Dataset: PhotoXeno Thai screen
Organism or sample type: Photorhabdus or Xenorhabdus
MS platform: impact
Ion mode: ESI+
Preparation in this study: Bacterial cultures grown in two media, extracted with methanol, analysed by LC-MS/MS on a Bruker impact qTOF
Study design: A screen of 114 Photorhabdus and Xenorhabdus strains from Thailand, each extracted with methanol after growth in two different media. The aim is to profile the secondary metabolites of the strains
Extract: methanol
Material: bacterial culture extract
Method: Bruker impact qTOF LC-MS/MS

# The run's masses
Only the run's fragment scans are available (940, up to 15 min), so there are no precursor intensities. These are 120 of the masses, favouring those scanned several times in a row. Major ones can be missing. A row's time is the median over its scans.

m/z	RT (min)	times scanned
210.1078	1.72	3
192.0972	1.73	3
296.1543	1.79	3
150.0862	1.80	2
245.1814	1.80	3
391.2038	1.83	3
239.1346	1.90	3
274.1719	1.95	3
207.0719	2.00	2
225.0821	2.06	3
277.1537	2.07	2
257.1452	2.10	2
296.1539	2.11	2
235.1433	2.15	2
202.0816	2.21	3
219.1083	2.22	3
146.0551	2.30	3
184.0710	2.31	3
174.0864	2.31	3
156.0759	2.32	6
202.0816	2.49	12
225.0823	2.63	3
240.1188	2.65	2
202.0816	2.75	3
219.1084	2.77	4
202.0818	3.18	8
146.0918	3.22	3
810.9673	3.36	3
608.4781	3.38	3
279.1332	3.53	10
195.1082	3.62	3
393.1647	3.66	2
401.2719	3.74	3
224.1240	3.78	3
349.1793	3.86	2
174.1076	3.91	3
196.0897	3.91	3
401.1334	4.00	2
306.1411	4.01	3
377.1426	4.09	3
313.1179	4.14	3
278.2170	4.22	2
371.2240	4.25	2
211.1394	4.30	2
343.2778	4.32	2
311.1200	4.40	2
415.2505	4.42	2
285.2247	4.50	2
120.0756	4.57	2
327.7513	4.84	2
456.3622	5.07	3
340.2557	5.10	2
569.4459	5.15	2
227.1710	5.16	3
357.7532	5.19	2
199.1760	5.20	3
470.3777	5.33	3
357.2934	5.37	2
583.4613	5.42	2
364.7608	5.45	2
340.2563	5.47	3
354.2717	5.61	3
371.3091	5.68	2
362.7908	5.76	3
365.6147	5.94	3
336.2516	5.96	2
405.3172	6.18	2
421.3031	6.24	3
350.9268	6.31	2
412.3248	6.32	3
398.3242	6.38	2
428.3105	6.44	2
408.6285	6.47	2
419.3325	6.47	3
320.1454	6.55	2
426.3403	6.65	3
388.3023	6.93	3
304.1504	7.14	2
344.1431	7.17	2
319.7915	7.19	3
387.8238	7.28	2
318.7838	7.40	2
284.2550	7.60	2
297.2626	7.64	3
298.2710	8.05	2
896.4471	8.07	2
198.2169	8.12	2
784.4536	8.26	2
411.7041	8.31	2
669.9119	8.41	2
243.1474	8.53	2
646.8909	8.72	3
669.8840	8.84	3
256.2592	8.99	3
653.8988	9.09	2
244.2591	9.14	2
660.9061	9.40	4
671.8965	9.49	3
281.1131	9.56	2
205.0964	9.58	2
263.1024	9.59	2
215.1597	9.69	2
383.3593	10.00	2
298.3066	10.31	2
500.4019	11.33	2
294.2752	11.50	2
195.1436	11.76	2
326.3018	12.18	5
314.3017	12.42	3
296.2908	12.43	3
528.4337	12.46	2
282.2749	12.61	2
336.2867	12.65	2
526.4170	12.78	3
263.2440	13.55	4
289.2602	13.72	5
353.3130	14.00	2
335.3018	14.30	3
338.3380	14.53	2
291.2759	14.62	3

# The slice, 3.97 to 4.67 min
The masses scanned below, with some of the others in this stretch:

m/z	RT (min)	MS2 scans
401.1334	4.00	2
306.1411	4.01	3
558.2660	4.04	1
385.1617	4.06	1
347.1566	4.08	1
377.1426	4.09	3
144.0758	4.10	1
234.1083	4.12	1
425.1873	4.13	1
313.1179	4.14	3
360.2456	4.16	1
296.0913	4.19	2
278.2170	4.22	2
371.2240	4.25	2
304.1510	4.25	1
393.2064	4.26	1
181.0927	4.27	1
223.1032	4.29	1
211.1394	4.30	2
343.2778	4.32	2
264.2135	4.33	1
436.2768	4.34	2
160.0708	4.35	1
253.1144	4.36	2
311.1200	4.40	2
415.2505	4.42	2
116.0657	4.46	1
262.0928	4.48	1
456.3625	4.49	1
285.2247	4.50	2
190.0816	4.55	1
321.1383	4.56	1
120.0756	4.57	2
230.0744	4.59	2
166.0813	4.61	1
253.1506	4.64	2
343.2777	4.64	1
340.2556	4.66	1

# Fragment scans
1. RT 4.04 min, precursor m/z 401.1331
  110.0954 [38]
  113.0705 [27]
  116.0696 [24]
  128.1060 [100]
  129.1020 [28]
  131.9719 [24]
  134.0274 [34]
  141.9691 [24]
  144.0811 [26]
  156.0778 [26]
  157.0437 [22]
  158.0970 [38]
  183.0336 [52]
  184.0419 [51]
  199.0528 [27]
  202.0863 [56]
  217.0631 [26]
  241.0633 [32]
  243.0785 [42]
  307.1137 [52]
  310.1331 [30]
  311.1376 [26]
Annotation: Low-mass fragments fit 116.0696 C5H10NO2+. Formula: undetermined. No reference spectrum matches.

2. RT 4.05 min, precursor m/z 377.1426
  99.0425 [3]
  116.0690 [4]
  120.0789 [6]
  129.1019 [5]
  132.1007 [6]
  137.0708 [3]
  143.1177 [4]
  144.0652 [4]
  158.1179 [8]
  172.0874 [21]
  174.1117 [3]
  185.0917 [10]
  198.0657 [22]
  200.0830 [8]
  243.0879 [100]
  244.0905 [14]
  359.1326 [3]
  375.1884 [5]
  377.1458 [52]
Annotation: Formula C17H20N4O6, ion [M+H]+. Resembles Riboflavin (Cc1cc2nc3c(=O)[nH]c(=O)nc-3n(CC(O)C(O)C(O)CO)c2cc1C) but not peak for peak; possibly an isomer.
Peaks:
  377.1458 C17H21N4O6+ precursor
  359.1326 C17H19N4O5+ loss of H2O
  243.0879 C12H11N4O2+ loss of C5H10O4
  198.0657 C11H8N3O+ loss of C6H13NO5
  99.0425 C5H7O2+

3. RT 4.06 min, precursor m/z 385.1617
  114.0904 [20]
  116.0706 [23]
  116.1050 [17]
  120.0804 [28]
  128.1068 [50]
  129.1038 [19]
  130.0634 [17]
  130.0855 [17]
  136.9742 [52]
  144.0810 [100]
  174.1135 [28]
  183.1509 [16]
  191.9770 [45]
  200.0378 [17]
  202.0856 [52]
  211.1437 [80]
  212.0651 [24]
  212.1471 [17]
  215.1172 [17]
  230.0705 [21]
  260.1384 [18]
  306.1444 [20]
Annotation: Low-mass fragments fit 116.0706 C5H10NO2+. Formula: undetermined. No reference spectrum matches.

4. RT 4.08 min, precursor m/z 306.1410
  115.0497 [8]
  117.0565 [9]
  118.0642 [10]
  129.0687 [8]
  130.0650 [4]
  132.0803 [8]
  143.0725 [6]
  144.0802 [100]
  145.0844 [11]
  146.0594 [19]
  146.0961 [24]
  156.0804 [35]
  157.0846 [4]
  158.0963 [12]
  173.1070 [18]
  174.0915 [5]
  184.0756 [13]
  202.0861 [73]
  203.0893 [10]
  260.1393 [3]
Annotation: Ion formula probably C15H20N3O4+.
Structure candidates for C15H19N3O4 [M+H]+, most likely first:
  CC(c1c[nH]c2ccccc12)C(NC(=O)C(N)CO)C(=O)O (in silico), p=0.12
  none of these, p=0.88
Peaks:
  202.0861 C12H12NO2+ loss of C3H8N2O2
  184.0756 C12H10NO+ loss of C3H10N2O3
  174.0915 C11H12NO+ loss of C4H8N2O3
  173.1070 C11H13N2+ loss of C4H7NO4
  158.0963 C11H12N+ loss of C4H8N2O4
  156.0804 C11H10N+ loss of C4H10N2O4
  146.0961 C10H12N+ loss of C5H8N2O4
  146.0594 C9H8NO+ loss of C6H12N2O3
  144.0802 C10H10N+ loss of C5H10N2O4
  132.0803 C9H10N+ loss of C6H10N2O4
  129.0687 C10H9+ loss of C5H11N3O4
  118.0642 C8H8N+ loss of C7H12N2O4
  115.0497 C4H7N2O2+ loss of C11H13NO2

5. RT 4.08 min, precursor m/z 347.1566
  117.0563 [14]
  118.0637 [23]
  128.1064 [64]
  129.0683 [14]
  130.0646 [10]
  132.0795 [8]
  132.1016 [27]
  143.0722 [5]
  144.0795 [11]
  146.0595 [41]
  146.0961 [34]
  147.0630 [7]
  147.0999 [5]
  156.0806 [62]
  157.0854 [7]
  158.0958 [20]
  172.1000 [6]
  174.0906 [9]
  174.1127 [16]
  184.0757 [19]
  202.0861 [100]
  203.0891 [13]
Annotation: Mass differences fit C8H13NO5 to 144.0795. Tentative formulas, best first: C18H23N2O5+ 0.78. Top candidate: [M+H]+ of C18H22N2O5. Assuming C18H23N2O5+: assigned ions: 202.0861 C12H12NO2+, 184.0757 C12H10NO+, 174.1127 C8H16NO3+, 174.0906 C11H12NO+, 158.0958 C11H12N+, 156.0806 C11H10N+, 146.0961 C10H12N+, 146.0595 C9H8NO+, 144.0795 C10H10N+, 132.1016 C6H14NO2+, 132.0795 C9H10N+, 130.0646 C9H8N+, 129.0683 C10H9+, 128.1064 C7H14NO+, 118.0637 C8H8N+. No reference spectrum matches.

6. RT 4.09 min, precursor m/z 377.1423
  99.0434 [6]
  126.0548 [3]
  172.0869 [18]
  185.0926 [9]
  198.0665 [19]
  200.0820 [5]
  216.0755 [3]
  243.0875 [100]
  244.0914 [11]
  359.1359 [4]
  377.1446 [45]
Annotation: Formula C17H20N4O6, ion [M+H]+. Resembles Riboflavin (c1(=O)[nH]c(=O)nc2n(CC(O)C(O)C(O)CO)c3cc(C)c(C)cc3nc1-2) but not peak for peak; possibly an isomer.
Peaks:
  377.1446 C17H21N4O6+ precursor
  359.1359 C17H19N4O5+ loss of H2O
  172.0869 C10H10N3+
  99.0434 C5H7O2+

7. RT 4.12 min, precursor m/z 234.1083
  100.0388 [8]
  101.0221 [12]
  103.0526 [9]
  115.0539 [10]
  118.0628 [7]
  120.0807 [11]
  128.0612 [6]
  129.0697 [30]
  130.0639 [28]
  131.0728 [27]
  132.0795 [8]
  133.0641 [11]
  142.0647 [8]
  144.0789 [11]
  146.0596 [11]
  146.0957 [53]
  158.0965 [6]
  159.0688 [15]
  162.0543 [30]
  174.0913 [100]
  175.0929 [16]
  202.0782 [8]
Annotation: Tentative formulas, best first: C13H16NO3+ 0.36. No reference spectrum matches.

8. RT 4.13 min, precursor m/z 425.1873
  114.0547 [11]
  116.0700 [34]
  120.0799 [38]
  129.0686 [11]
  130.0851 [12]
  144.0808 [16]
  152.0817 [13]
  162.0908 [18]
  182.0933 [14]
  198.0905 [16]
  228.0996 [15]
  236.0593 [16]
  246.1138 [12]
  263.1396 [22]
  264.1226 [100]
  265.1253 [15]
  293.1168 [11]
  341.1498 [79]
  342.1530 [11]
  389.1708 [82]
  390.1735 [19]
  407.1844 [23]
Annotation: C20H29N2O8+; most likely C20H28N2O8 as [M+H]+. No structure assigned.
Structure candidates for C20H28N2O8 [M+H]+, most likely first:
  O=C(CNC(Cc1ccccc1)C(=O)N1CCCC1C(=O)O)C(O)C(O)C(O)CO (in silico), p=0.19
  O=C(O)C1CCCN1C(=O)C(Cc1ccccc1)NCC1(O)OC(CO)C(O)C1O (in silico), p=0.04
  none of these, p=0.77
Peaks:
  389.1708 C20H25N2O6+ loss of 2 H2O
  341.1498 C19H21N2O4+
  293.1168 C19H17O3+
  264.1226 C14H18NO4+ loss of C6H11NO4
  228.0996 C14H14NO2+ loss of C6H15NO6
  198.0905 C13H12NO+
  162.0908 C10H12NO+
  144.0808 C10H10N+
  130.0851 C6H12NO2+
  129.0686 C10H9+
  120.0799 C8H10N+
  116.0700 C5H10NO2+
  114.0547 C5H8NO2+

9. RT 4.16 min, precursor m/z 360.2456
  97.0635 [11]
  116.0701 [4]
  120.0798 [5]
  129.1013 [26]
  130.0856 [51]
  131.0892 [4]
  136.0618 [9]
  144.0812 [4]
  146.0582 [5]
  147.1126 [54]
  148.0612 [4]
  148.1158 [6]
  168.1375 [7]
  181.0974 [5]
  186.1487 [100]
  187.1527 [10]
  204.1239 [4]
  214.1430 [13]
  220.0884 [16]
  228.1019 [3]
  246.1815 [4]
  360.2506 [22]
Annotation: Tentative formulas, best first: C17H34N3O5+ 0.16. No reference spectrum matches.

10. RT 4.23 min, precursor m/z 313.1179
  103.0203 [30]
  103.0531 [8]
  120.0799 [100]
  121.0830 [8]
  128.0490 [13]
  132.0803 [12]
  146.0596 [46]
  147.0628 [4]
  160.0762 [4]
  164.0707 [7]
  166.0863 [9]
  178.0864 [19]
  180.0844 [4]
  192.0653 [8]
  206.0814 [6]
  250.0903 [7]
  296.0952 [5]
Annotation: C14H21N2O4S+; most likely C14H20N2O4S as [M+H]+. No structure assigned.
Structure candidates for C14H20N2O4S [M+H]+, most likely first:
  CSCC(N)C(O)C(=O)NC(Cc1ccccc1)C(=O)O (in silico), p=0.10
  none of these, p=0.90
Peaks:
  296.0952 C14H18NO4S+ loss of NH3
  250.0903 C13H16NO2S+ loss of CH5NO2
  192.0653 C10H10NO3+ loss of C4H11NOS
  178.0864 C10H12NO2+ loss of C4H9NO2S
  166.0863 C9H12NO2+ loss of C5H9NO2S
  164.0707 C9H10NO2+ loss of C5H11NO2S
  146.0596 C9H8NO+ loss of C5H13NO3S
  132.0803 C9H10N+ loss of C5H11NO4S
  128.0490 C9H6N+
  120.0799 C8H10N+ loss of C6H11NO4S
  103.0531 C8H7+
  103.0203 C4H7OS+

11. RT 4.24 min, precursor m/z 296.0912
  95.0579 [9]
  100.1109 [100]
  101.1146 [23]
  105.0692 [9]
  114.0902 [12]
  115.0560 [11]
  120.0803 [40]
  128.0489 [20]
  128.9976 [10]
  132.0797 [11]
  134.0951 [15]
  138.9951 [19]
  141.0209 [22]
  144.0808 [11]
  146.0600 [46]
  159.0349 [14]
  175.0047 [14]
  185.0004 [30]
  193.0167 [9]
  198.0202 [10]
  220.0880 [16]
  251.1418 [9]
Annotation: Appears at about the same time as scan 10, and the two masses fit one molecule, C14H20N2O4S, as [M+H]+ there and [M+H-NH3]+ here. Without that clue: Low-mass fragments fit 100.1109 C6H14N+. Formula: undetermined. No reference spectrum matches.

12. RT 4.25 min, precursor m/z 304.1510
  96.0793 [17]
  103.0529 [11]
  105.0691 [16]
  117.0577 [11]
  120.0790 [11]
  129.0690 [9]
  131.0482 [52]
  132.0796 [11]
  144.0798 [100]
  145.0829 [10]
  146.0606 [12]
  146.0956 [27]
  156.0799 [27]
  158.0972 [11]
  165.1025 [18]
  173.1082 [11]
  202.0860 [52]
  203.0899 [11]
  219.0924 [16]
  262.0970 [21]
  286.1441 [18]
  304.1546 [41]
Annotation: Ion formula probably C17H22NO4+.
Peaks:
  304.1546 C17H22NO4+ precursor
  286.1441 C17H20NO3+ loss of H2O
  202.0860 C12H12NO2+ loss of C5H10O2
  158.0972 C11H12N+ loss of C6H10O4
  156.0799 C11H10N+ loss of C6H12O4
  146.0956 C10H12N+ loss of C7H10O4
  146.0606 C9H8NO+ loss of C8H14O3
  144.0798 C10H10N+ loss of C7H12O4
  132.0796 C9H10N+ loss of C8H12O4
  131.0482 C9H7O+ loss of C8H15NO3
  129.0690 C10H9+ loss of C7H13NO4
  120.0790 C8H10N+ loss of C9H12O4
  105.0691 C8H9+ loss of C9H13NO4
  103.0529 C8H7+
  96.0793 C6H10N+

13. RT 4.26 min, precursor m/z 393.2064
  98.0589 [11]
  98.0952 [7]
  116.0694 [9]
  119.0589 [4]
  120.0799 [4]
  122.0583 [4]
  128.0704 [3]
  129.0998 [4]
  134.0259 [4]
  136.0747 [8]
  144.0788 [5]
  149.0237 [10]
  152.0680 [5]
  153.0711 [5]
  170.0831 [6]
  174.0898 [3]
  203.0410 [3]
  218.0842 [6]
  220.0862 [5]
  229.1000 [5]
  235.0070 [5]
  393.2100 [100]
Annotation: Low-mass fragments fit 116.0694 C5H10NO2+, 98.0952 C6H12N+. Formula: undetermined. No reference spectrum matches.

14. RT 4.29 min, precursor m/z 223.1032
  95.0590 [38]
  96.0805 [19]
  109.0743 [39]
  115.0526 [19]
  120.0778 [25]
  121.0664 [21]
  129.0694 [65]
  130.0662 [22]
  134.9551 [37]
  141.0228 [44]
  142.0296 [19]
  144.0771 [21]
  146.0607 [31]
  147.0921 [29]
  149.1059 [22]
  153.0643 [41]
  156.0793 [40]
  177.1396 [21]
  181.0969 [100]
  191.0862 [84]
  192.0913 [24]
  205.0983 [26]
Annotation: Formula: undetermined. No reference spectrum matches.

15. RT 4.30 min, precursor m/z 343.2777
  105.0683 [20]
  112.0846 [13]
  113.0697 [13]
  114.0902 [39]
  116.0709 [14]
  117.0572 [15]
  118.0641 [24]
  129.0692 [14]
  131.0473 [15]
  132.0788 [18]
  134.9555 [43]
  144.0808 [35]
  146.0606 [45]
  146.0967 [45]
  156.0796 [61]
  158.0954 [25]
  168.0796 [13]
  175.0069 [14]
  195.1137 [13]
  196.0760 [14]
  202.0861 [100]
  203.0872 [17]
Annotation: Low-mass fragments fit 116.0709 C5H10NO2+. Formula: undetermined. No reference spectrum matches.

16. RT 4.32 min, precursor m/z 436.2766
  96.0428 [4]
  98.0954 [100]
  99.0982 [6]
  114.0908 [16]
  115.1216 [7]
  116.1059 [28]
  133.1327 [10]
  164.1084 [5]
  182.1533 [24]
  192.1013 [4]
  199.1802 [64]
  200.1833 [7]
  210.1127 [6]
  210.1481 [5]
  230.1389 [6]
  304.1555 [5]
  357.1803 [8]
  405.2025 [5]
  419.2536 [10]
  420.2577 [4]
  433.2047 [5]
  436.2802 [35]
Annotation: Mass differences fit NH3 to 419.2536. Tentative formulas, best first: C23H38N3O5+ 0.63. Top candidate: [M+H]+ of C23H37N3O5. Assuming C23H38N3O5+: fragment formulas: 419.2536 C23H35N2O5+, 230.1389 C11H20NO4+, 210.1481 C12H20NO2+, 210.1127 C11H16NO3+, 199.1802 C11H23N2O+, 182.1533 C11H20NO+, 133.1327 C6H17N2O+, 116.1059 C6H14NO+, 115.1216 C6H15N2+, 114.0908 C6H12NO+, 98.0954 C6H12N+. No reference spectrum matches.

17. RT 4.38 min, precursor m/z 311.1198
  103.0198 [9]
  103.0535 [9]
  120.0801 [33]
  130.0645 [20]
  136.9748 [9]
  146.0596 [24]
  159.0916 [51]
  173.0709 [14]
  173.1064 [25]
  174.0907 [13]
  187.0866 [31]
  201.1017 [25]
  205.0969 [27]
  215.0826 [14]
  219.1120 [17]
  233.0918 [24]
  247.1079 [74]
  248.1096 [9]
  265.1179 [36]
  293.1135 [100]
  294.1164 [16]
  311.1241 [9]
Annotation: Ion formula probably C14H19N2O6+.
Peaks:
  311.1241 C14H19N2O6+ precursor
  293.1135 C14H17N2O5+ loss of H2O
  265.1179 C13H17N2O4+ loss of CH2O2
  247.1079 C13H15N2O3+ loss of CH2O2 + H2O
  233.0918 C12H13N2O3+ loss of C2H6O3
  219.1120 C12H15N2O2+ loss of C2H4O4
  215.0826 C12H11N2O2+
  205.0969 C11H13N2O2+ loss of C3H6O4
  201.1017 C12H13N2O+ loss of C2H6O5
  187.0866 C11H11N2O+ loss of C3H8O5
  174.0907 C11H12NO+ loss of C3H7NO5
  173.1064 C11H13N2+ loss of C3H6O6
  173.0709 C10H9N2O+ loss of C4H10O5
  159.0916 C10H11N2+ loss of C4H8O6
  146.0596 C9H8NO+ loss of C5H11NO5
  130.0645 C9H8N+ loss of C5H11NO6
  120.0801 C8H10N+ loss of C6H9NO6
  103.0535 C8H7+

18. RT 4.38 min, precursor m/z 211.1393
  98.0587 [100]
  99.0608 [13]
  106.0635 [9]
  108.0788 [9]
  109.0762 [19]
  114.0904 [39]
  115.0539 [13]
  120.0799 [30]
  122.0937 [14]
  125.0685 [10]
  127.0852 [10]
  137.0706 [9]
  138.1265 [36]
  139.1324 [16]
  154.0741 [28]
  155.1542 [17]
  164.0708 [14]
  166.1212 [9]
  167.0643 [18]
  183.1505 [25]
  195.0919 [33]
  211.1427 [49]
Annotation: Low-mass fragments fit 155.1542 C9H19N2+. Formula: undetermined. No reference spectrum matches.

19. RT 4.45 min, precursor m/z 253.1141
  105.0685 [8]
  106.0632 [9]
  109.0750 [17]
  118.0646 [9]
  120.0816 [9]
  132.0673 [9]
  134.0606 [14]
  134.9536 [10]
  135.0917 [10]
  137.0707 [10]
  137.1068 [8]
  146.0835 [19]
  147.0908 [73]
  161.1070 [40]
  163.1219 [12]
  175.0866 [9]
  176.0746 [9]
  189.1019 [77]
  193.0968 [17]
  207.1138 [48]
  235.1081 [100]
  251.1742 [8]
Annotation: Ion formula probably C12H17N2O4+.
Structure candidates for C12H16N2O4 [M+H]+, most likely first:
  3-ethyl-2,5-pyrazinedipropanoic acid, CCc1nc(CCC(=O)O)cnc1CCC(=O)O, p=0.29
  none of these, p=0.71
Peaks:
  235.1081 C12H15N2O3+ loss of H2O
  207.1138 C11H15N2O2+ loss of CH2O2
  193.0968 C10H13N2O2+ loss of C2H4O2
  189.1019 C11H13N2O+ loss of CH2O2 + H2O
  175.0866 C10H11N2O+ loss of C2H6O3
  163.1219 C10H15N2+ loss of C2H2O4
  161.1070 C10H13N2+ loss of C2H4O4
  147.0908 C9H11N2+ loss of C3H6O4
  137.1068 C8H13N2+ loss of C4H4O4
  137.0707 C7H9N2O+ loss of C5H8O3
  135.0917 C8H11N2+ loss of C4H6O4
  134.0606 C8H8NO+ loss of C4H9NO3
  120.0816 C8H10N+ loss of C4H7NO4
  118.0646 C8H8N+ loss of C4H9NO4
  109.0750 C6H9N2+ loss of C6H8O4
  106.0632 C7H8N+ loss of C5H9NO4
  105.0685 C8H9+ loss of C4H8N2O4

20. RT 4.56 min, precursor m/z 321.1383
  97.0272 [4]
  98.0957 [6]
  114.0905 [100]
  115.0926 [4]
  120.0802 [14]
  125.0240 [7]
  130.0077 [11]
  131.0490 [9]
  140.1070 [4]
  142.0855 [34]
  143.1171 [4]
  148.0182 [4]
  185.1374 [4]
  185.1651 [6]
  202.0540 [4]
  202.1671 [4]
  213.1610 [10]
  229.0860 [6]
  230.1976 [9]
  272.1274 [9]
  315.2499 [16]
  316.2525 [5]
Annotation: Low-mass fragments fit 98.0957 C6H12N+. Tentative formulas, best first: C13H26N2O3PS+ 0.10. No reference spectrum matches.

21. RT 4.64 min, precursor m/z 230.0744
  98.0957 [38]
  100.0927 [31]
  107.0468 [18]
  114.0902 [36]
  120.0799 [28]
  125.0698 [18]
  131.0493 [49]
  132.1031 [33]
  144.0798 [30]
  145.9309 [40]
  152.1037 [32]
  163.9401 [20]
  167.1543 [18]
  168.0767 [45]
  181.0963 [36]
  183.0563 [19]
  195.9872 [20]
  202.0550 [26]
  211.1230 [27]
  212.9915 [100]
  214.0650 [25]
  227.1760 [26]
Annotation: Formula: undetermined. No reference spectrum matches.

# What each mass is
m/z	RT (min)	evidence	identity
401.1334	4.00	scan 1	unassigned
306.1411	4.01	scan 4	tentatively C15H20N3O4+
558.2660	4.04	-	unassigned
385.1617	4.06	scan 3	unassigned
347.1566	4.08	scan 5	unassigned
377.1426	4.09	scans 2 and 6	tentatively Riboflavin or an isomer, C17H20N4O6 [M+H]+
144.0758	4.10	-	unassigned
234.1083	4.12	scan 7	unassigned
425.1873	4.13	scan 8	probably C20H28N2O8 [M+H]+
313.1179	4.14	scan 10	probably C14H20N2O4S [M+H]+
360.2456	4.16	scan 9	unassigned
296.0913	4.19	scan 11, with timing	probably [M+H-NH3]+ of the molecule that gives 313.1179 (C14H20N2O4S)
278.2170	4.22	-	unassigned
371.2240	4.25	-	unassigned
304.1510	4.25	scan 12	tentatively C17H22NO4+
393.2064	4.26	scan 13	unassigned
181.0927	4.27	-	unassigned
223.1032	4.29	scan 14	unassigned
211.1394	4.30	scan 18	unassigned
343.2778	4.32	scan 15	unassigned
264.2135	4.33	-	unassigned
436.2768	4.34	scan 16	unassigned
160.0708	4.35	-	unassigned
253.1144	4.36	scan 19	tentatively C12H17N2O4+
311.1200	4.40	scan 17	tentatively C14H19N2O6+
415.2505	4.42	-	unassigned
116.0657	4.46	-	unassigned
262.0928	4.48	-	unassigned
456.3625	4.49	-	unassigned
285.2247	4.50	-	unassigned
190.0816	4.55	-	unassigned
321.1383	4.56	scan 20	unassigned
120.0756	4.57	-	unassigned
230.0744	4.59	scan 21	unassigned
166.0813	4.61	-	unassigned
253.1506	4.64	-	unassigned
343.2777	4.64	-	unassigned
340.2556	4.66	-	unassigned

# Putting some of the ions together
- At 4.14 min, 2 masses probably come from one molecule, C14H20N2O4S: 313.1179 [M+H]+ and 296.0913 [M+H-NH3]+.